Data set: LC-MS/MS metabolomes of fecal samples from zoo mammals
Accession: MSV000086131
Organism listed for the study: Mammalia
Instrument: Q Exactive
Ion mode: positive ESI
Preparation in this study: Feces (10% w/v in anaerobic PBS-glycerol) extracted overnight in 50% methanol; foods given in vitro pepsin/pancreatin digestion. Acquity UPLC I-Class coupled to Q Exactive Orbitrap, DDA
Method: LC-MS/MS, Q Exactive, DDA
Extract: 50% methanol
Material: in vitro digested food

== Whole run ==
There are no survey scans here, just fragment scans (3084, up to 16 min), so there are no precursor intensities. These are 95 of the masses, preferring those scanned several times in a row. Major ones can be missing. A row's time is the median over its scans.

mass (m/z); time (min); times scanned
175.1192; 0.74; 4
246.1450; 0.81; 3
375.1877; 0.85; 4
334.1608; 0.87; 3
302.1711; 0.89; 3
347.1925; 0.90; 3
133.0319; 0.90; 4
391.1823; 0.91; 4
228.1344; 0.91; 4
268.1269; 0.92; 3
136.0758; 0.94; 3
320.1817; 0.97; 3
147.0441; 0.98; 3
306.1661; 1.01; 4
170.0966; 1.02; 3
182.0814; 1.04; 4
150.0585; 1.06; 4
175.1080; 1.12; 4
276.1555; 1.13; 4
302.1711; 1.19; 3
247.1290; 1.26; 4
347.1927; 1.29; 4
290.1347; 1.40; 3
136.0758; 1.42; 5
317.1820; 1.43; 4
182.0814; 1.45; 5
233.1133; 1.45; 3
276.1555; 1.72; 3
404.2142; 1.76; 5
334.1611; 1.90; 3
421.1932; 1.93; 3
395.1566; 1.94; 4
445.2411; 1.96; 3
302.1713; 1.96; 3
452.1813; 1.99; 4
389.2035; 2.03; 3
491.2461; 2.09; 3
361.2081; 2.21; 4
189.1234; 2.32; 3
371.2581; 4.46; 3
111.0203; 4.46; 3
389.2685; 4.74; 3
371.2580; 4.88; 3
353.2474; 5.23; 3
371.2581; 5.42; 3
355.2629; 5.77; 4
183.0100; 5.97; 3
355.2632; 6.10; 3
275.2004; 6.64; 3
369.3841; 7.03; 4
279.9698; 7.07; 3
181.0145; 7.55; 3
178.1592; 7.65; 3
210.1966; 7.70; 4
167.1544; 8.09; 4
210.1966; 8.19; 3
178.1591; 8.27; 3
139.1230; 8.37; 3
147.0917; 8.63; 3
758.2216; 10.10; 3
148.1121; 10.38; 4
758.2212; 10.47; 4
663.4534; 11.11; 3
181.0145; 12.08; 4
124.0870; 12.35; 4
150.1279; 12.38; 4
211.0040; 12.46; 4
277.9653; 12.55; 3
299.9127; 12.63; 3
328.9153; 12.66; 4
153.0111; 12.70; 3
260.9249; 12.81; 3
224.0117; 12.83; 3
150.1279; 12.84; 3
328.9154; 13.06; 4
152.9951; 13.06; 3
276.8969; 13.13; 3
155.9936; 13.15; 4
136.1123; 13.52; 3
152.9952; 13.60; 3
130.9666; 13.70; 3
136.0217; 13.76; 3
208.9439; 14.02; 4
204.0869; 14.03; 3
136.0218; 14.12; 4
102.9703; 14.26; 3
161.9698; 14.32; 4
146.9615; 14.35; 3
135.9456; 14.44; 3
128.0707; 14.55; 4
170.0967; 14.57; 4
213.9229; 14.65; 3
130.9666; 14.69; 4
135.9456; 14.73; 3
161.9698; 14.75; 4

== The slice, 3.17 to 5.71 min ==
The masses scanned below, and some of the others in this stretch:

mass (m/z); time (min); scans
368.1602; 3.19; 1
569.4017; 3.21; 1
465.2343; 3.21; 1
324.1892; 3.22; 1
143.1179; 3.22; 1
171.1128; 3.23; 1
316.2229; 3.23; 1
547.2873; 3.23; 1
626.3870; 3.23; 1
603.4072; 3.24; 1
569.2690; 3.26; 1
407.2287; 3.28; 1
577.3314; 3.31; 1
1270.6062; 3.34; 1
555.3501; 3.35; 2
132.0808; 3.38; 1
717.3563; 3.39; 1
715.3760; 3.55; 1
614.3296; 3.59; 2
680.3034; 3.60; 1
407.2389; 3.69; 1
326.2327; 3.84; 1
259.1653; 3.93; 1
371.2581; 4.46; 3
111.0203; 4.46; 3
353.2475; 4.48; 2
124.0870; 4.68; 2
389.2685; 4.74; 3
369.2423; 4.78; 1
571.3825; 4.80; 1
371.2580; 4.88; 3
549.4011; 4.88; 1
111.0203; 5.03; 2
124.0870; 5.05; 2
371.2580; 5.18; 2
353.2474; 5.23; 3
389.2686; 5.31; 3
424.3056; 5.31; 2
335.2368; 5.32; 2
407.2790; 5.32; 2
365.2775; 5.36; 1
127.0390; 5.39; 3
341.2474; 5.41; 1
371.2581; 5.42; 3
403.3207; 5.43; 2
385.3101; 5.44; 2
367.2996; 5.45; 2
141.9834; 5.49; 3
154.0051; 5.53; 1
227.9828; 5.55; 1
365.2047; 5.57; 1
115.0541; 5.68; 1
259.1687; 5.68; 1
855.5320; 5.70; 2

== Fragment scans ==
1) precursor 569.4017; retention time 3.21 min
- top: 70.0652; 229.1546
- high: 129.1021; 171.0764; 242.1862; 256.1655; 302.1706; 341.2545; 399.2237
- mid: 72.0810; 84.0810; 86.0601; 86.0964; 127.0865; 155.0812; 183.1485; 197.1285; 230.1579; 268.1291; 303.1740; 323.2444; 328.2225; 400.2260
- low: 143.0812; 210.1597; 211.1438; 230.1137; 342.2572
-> Likely formula C28H52N6O6 ([M+H]+, ion C28H53N6O6+).
Annotated peaks:
- 399.2237 = C18H31N4O6+
- 341.2545 = C17H33N4O3+
- 328.2225 = C16H30N3O4+
- 323.2444 = C17H31N4O2+
- 302.1706 = C13H24N3O5+
- 268.1291 = C12H18N3O4+
- 256.1655 = C12H22N3O3+
- 242.1862 = C12H24N3O2+
- 229.1546 = C11H21N2O3+
- 197.1285 = C10H17N2O2+
- 183.1485 = C10H19N2O+
- 171.0764 = C7H11N2O3+
- 155.0812 = C7H11N2O2+
- 129.1021 = C6H13N2O+
- 127.0865 = C6H11N2O+
- 86.0964 = C5H12N+
- 86.0601 = C4H8NO+
- 84.0810 = C5H10N+
- 72.0810 = C4H10N+
- 70.0652 = C4H8N+

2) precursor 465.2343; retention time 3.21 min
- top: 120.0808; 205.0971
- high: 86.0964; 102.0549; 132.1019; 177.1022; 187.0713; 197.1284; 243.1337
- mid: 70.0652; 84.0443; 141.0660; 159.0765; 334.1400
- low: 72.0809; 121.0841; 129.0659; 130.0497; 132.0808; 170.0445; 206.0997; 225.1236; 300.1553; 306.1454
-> Likely formula C22H32N4O7 ([M+H]+, ion C22H33N4O7+). Likely class: Polypeptides.
Annotated peaks:
- 334.1400 = C16H20N3O5+
- 300.1553 = C13H22N3O5+
- 243.1337 = C11H19N2O4+
- 205.0971 = C11H13N2O2+
- 197.1284 = C10H17N2O2+
- 187.0713 = C7H11N2O4+
- 177.1022 = C10H13N2O+
- 159.0765 = C6H11N2O3+
- 141.0660 = C6H9N2O2+
- 132.1019 = C6H14NO2+
- 120.0808 = C8H10N+
- 102.0549 = C4H8NO2+
- 86.0964 = C5H12N+
- 84.0443 = C4H6NO+
- 70.0652 = C4H8N+
Possible structures for C22H32N4O7 [M+H]+ (probability):
- CC(C)CC(NC(=O)C(CCC(=O)O)NC(=O)CNC(=O)C(N)Cc1ccccc1)C(=O)O (in silico): 0.07
- CCC(C)C(NC(=O)C(CCC(=O)O)NC(=O)CNC(=O)C(N)Cc1ccccc1)C(=O)O (in silico): 0.03
- none of these: 0.90

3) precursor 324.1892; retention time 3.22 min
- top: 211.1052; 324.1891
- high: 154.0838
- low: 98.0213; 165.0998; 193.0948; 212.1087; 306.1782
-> Likely formula C14H27N3O4 ([M+Na]+, ion C14H27N3NaO4+).
Annotated peaks:
- 324.1891 = C14H27N3NaO4+ (precursor)
- 211.1052 = C8H16N2NaO3+
- 154.0838 = C6H13NNaO2+
- 98.0213 = C2H5NNaO2+

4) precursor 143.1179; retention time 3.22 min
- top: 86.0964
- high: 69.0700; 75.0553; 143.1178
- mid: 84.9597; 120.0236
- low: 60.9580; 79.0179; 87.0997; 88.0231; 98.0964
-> Ion formula C7H15N2O+; adduct and structure open. Likely class: Carboxylic acids and derivatives. May be an in-source fragment.
Annotated peaks:
- 143.1178 = C7H15N2O+ (precursor)
- 86.0964 = C5H12N+ (C2H3NO lost)
- 75.0553 = C2H7N2O+ (C5H8 lost)
- 69.0700 = C5H9+ (C2H6N2O lost)

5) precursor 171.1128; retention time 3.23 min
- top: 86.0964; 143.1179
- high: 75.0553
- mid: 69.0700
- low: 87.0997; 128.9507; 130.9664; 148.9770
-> Ion formula C8H15N2O2+; adduct and structure open.
Annotated peaks:
- 143.1179 = C7H15N2O+ (CO lost)
- 86.0964 = C5H12N+ (C3H3NO2 lost)
- 75.0553 = C2H7N2O+ (C6H8O lost)
- 69.0700 = C5H9+

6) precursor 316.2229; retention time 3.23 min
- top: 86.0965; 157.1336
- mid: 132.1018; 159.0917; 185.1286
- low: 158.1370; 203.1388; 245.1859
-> Likely formula C15H29N3O4 ([M+H]+, ion C15H30N3O4+).
Annotated peaks:
- 185.1286 = C9H17N2O2+
- 159.0917 = C10H11N2+
- 157.1336 = C8H17N2O+
- 132.1018 = C6H14NO2+
- 86.0965 = C5H12N+
Possible structures for C15H29N3O4 [M+H]+ (probability):
- Ala-Ile-Ile, CCC(C)C(NC(=O)C(NC(=O)C(C)N)C(C)CC)C(=O)O: 0.08
- Ala-Ile-Leu, CCC(C)C(NC(=O)C(C)N)C(=O)NC(CC(C)C)C(=O)O: 0.06
- Ala-Leu-Ile, CCC(C)C(NC(=O)C(CC(C)C)NC(=O)C(C)N)C(=O)O: 0.05
- Ala-Leu-Leu, CC(C)CC(NC(=O)C(CC(C)C)NC(=O)C(C)N)C(=O)O: 0.03
- none of these: 0.78

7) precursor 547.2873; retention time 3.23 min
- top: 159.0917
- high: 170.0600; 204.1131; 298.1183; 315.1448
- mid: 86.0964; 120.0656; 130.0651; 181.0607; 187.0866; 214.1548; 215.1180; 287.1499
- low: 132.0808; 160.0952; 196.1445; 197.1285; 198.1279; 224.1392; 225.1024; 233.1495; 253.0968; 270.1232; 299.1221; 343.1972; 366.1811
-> Likely formula C26H38N6O7 ([M+H]+, ion C26H39N6O7+). Likely class: Polypeptides.
Annotated peaks:
- 343.1972 = C15H27N4O5+
- 298.1183 = C16H16N3O3+
- 225.1024 = C14H13N2O+
- 215.1180 = C13H15N2O+
- 214.1548 = C10H20N3O2+
- 204.1131 = C11H14N3O+
- 187.0866 = C11H11N2O+
- 181.0607 = C8H9N2O3+
- 170.0600 = C11H8NO+
- 159.0917 = C10H11N2+
- 132.0808 = C9H10N+
- 130.0651 = C9H8N+
- 120.0656 = C4H10NO3+
- 86.0964 = C5H12N+

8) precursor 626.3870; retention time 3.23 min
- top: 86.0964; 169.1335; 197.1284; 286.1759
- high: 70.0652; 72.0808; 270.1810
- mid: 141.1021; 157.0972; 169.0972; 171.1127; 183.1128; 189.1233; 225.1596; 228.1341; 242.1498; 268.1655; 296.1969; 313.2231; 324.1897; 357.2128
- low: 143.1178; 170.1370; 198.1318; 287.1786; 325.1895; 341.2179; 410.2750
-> Likely formula C29H51N7O8 ([M+H]+, ion C29H52N7O8+).
Annotated peaks:
- 357.2128 = C16H29N4O5+
- 313.2231 = C15H29N4O3+
- 296.1969 = C15H26N3O3+
- 286.1759 = C13H24N3O4+
- 270.1810 = C13H24N3O3+
- 268.1655 = C13H22N3O3+
- 242.1498 = C11H20N3O3+
- 228.1341 = C10H18N3O3+
- 225.1596 = C12H21N2O2+
- 197.1284 = C10H17N2O2+
- 189.1233 = C8H17N2O3+
- 183.1128 = C9H15N2O2+
- 171.1127 = C8H15N2O2+
- 169.1335 = C9H17N2O+
- 169.0972 = C8H13N2O2+
- 157.0972 = C7H13N2O2+
- 141.1021 = C7H13N2O+
- 86.0964 = C5H12N+
- 72.0808 = C4H10N+
- 70.0652 = C4H8N+

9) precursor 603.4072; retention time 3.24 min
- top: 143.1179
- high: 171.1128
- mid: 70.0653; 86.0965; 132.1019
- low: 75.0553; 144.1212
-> Ion formula C28H55N6O8+; adduct and structure open.
Annotated peaks:
- 171.1128 = C8H15N2O2+
- 143.1179 = C7H15N2O+
- 132.1019 = C6H14NO2+
- 86.0965 = C5H12N+
- 70.0653 = C4H8N+

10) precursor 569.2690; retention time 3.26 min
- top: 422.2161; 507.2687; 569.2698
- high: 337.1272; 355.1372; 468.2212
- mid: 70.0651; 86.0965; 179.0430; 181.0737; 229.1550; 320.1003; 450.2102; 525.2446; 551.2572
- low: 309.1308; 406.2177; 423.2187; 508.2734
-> Appears at about the same time as scan 7, and together they fit one molecule, C26H38N6O7, as [M+H]+ there and [M+Na]+ here. The ion is then C26H38N6NaO7+.
Annotated peaks:
- 569.2698 = C26H38N6NaO7+ (precursor)
- 551.2572 = C26H36N6NaO6+ (H2O lost)
- 507.2687 = C25H36N6NaO4+ (CH2O3 lost)
- 468.2212 = C22H31N5NaO5+
- 450.2102 = C22H29N5NaO4+
- 320.1003 = C16H15N3NaO3+
- 229.1550 = C11H21N2O3+
- 181.0737 = C10H10N2Na+
- 179.0430 = C6H8N2NaO3+
- 86.0965 = C5H12N+
- 70.0651 = C4H8N+
Possible structures for C26H38N6O7 [M+Na]+ (probability):
- CCC(C)C(NC(=O)C(CCC(N)=O)NC(=O)C(N)Cc1c[nH]c2ccccc12)C(=O)NC(C(=O)O)C(C)O (in silico): 0.13
- CC(C)CC(NC(=O)C(CCC(N)=O)NC(=O)C(N)Cc1c[nH]c2ccccc12)C(=O)NC(C(=O)O)C(C)O (in silico): 0.05
- none of these: 0.82

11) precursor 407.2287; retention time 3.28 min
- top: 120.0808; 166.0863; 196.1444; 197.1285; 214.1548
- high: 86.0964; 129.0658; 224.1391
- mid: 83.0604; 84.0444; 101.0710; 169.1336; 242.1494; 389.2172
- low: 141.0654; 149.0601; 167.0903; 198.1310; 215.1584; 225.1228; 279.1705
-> Likely formula C20H30N4O5 ([M+H]+, ion C20H31N4O5+). Likely class: Polypeptides.
Annotated peaks:
- 389.2172 = C20H29N4O4+ (H2O lost)
- 242.1494 = C11H20N3O3+
- 224.1391 = C11H18N3O2+
- 214.1548 = C10H20N3O2+
- 197.1285 = C10H17N2O2+
- 196.1444 = C10H18N3O+
- 169.1336 = C9H17N2O+
- 166.0863 = C9H12NO2+
- 129.0658 = C5H9N2O2+
- 120.0808 = C8H10N+
- 101.0710 = C4H9N2O+
- 86.0964 = C5H12N+
- 84.0444 = C4H6NO+
- 83.0604 = C4H7N2+
Possible structures for C20H30N4O5 [M+H]+ (probability):
- Gln-Leu-Phe, CC(C)CC(NC(=O)C(N)CCC(N)=O)C(=O)NC(Cc1ccccc1)C(=O)O: 0.43
- Gln-Ile-Phe, CCC(C)C(NC(=O)C(N)CCC(N)=O)C(=O)NC(Cc1ccccc1)C(=O)O: 0.12
- none of these: 0.45

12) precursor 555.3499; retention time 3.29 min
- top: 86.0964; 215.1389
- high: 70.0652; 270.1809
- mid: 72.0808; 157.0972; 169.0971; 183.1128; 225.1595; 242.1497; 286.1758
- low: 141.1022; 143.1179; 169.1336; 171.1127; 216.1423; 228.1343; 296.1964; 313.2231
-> Likely formula C26H46N6O7 ([M+H]+, ion C26H47N6O7+).
Annotated peaks:
- 313.2231 = C15H29N4O3+
- 286.1758 = C13H24N3O4+
- 270.1809 = C13H24N3O3+
- 242.1497 = C11H20N3O3+
- 225.1595 = C12H21N2O2+
- 215.1389 = C10H19N2O3+
- 183.1128 = C9H15N2O2+
- 171.1127 = C8H15N2O2+
- 169.0971 = C8H13N2O2+
- 157.0972 = C7H13N2O2+
- 86.0964 = C5H12N+
- 72.0808 = C4H10N+
- 70.0652 = C4H8N+

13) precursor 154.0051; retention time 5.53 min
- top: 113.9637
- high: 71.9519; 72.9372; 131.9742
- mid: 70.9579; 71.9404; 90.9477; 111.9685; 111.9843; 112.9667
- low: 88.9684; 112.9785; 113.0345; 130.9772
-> Likely inorganic or metal-containing ion.

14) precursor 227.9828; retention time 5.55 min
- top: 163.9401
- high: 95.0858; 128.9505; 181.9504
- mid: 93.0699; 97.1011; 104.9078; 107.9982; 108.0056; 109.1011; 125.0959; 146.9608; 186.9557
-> Likely inorganic or metal-containing ion.

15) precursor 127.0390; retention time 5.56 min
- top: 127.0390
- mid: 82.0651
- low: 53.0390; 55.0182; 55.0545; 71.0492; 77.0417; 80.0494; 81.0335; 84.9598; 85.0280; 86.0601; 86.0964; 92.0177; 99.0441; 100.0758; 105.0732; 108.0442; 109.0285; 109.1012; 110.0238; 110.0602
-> Ion formula C6H7O3+; adduct and structure open.

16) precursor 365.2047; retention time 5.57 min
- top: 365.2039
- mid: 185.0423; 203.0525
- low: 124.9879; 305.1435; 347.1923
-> Ion formula C17H30N2NaO5+; adduct and structure open. Another ion of the same compound would help confirm this.

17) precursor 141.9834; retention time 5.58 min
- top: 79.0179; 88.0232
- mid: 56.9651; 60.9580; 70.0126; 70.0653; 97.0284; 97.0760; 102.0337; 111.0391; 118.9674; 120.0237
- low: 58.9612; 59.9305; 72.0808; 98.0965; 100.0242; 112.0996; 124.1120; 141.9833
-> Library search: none. Formula: undetermined. By mass alone: 79.0179 C5H3O+.

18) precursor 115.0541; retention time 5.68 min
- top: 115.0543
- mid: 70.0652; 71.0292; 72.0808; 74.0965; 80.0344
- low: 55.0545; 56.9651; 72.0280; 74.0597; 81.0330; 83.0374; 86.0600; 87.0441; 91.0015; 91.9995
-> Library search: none. Formula: undetermined.

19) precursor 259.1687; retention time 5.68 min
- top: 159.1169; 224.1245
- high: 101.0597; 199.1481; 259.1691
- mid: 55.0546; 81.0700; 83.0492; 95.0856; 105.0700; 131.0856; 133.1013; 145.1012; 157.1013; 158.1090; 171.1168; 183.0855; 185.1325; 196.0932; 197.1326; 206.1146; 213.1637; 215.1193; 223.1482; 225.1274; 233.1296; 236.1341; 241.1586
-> Ion formula C17H23O2+; adduct and structure open.
Annotated peaks:
- 259.1691 = C17H23O2+ (precursor)
- 241.1586 = C17H21O+ (H2O lost)
- 223.1482 = C17H19+ (2 H2O lost)
- 213.1637 = C16H21+ (CH2O2 lost)
- 199.1481 = C15H19+ (C2H4O2 lost)
- 197.1326 = C15H17+ (C2H6O2 lost)
- 185.1325 = C14H17+ (C3H6O2 lost)
- 171.1168 = C13H15+ (C4H8O2 lost)
- 159.1169 = C12H15+
- 158.1090 = C12H14+•
- 157.1013 = C12H13+
- 145.1012 = C11H13+
- 133.1013 = C10H13+
- 131.0856 = C10H11+
- 105.0700 = C8H9+
- 101.0597 = C5H9O2+
- 95.0856 = C7H11+
- 83.0492 = C5H7O+
- 81.0700 = C6H9+
- 55.0546 = C4H7+

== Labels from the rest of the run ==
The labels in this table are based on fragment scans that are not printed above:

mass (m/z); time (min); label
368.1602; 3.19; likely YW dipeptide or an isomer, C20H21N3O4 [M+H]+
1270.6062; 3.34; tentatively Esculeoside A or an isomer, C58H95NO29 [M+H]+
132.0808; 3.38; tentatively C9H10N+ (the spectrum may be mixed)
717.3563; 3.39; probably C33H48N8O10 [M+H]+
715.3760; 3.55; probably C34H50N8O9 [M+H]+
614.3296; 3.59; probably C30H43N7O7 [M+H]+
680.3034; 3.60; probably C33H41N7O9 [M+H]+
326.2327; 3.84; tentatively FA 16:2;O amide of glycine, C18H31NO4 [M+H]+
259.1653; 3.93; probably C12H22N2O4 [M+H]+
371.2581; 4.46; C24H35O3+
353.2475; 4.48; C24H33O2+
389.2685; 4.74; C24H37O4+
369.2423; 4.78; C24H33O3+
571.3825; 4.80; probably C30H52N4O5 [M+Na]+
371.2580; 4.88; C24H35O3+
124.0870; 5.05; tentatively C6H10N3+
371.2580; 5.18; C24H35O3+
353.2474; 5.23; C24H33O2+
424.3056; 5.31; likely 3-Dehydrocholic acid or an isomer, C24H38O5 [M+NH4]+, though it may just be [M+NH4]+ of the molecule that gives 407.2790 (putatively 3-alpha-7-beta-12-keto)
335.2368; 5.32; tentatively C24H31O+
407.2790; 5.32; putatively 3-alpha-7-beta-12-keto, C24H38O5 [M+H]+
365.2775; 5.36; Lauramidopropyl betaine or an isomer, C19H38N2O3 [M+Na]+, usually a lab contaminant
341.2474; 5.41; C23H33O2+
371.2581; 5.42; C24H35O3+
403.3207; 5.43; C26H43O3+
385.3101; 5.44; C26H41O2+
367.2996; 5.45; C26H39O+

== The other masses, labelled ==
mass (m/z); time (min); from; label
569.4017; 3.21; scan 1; probably C28H52N6O6 [M+H]+
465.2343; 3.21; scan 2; probably C22H32N4O7 [M+H]+
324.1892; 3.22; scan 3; probably C14H27N3O4 [M+Na]+
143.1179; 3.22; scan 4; C7H15N2O+
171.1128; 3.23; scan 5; C8H15N2O2+
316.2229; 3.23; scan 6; probably C15H29N3O4 [M+H]+
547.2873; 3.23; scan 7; probably C26H38N6O7 [M+H]+
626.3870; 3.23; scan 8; probably C29H51N7O8 [M+H]+
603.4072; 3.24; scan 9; C28H55N6O8+
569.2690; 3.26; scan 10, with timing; probably [M+Na]+ of the molecule that gives 547.2873 (C26H38N6O7)
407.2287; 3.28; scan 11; probably C20H30N4O5 [M+H]+
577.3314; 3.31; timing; probably [M+Na]+ of the molecule that gives 555.3501 (C26H46N6O7)
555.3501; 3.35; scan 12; probably C26H46N6O7 [M+H]+
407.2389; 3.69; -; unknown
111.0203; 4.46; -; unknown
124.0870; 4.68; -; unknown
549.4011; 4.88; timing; probably [M+H]+ of the molecule that gives 571.3825 (C30H52N4O5)
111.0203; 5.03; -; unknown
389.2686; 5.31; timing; probably [M+H-H2O]+ of the molecule that gives 407.2790 (putatively 3-alpha-7-beta-12-keto)
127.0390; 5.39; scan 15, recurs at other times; probably C6H7O3+ (perhaps background, or a peak's tail)
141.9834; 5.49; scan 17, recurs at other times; unknown (perhaps background, or a peak's tail)
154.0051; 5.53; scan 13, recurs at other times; probably an inorganic or metal-containing ion (perhaps background, or a peak's tail)
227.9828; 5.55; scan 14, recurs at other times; probably an inorganic or metal-containing ion (perhaps background, or a peak's tail)
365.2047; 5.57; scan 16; probably C17H30N2NaO5+
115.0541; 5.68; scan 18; unknown
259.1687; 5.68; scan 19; C17H23O2+
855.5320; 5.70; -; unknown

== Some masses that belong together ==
- At 3.23 min, 2 masses probably come from one molecule, C26H38N6O7: 547.2873 [M+H]+ and 569.2690 [M+Na]+.
- At 3.35 min, 2 masses probably come from one molecule, C26H46N6O7: 555.3501 [M+H]+ and 577.3314 [M+Na]+.
- At 4.80 min, 2 masses probably come from one molecule, C30H52N4O5: 571.3825 [M+Na]+ and 549.4011 [M+H]+.
- At 5.32 min, 2 masses probably come from one molecule, putatively 3-alpha-7-beta-12-keto (C24H38O5): 407.2790 [M+H]+ and 389.2686 [M+H-H2O]+.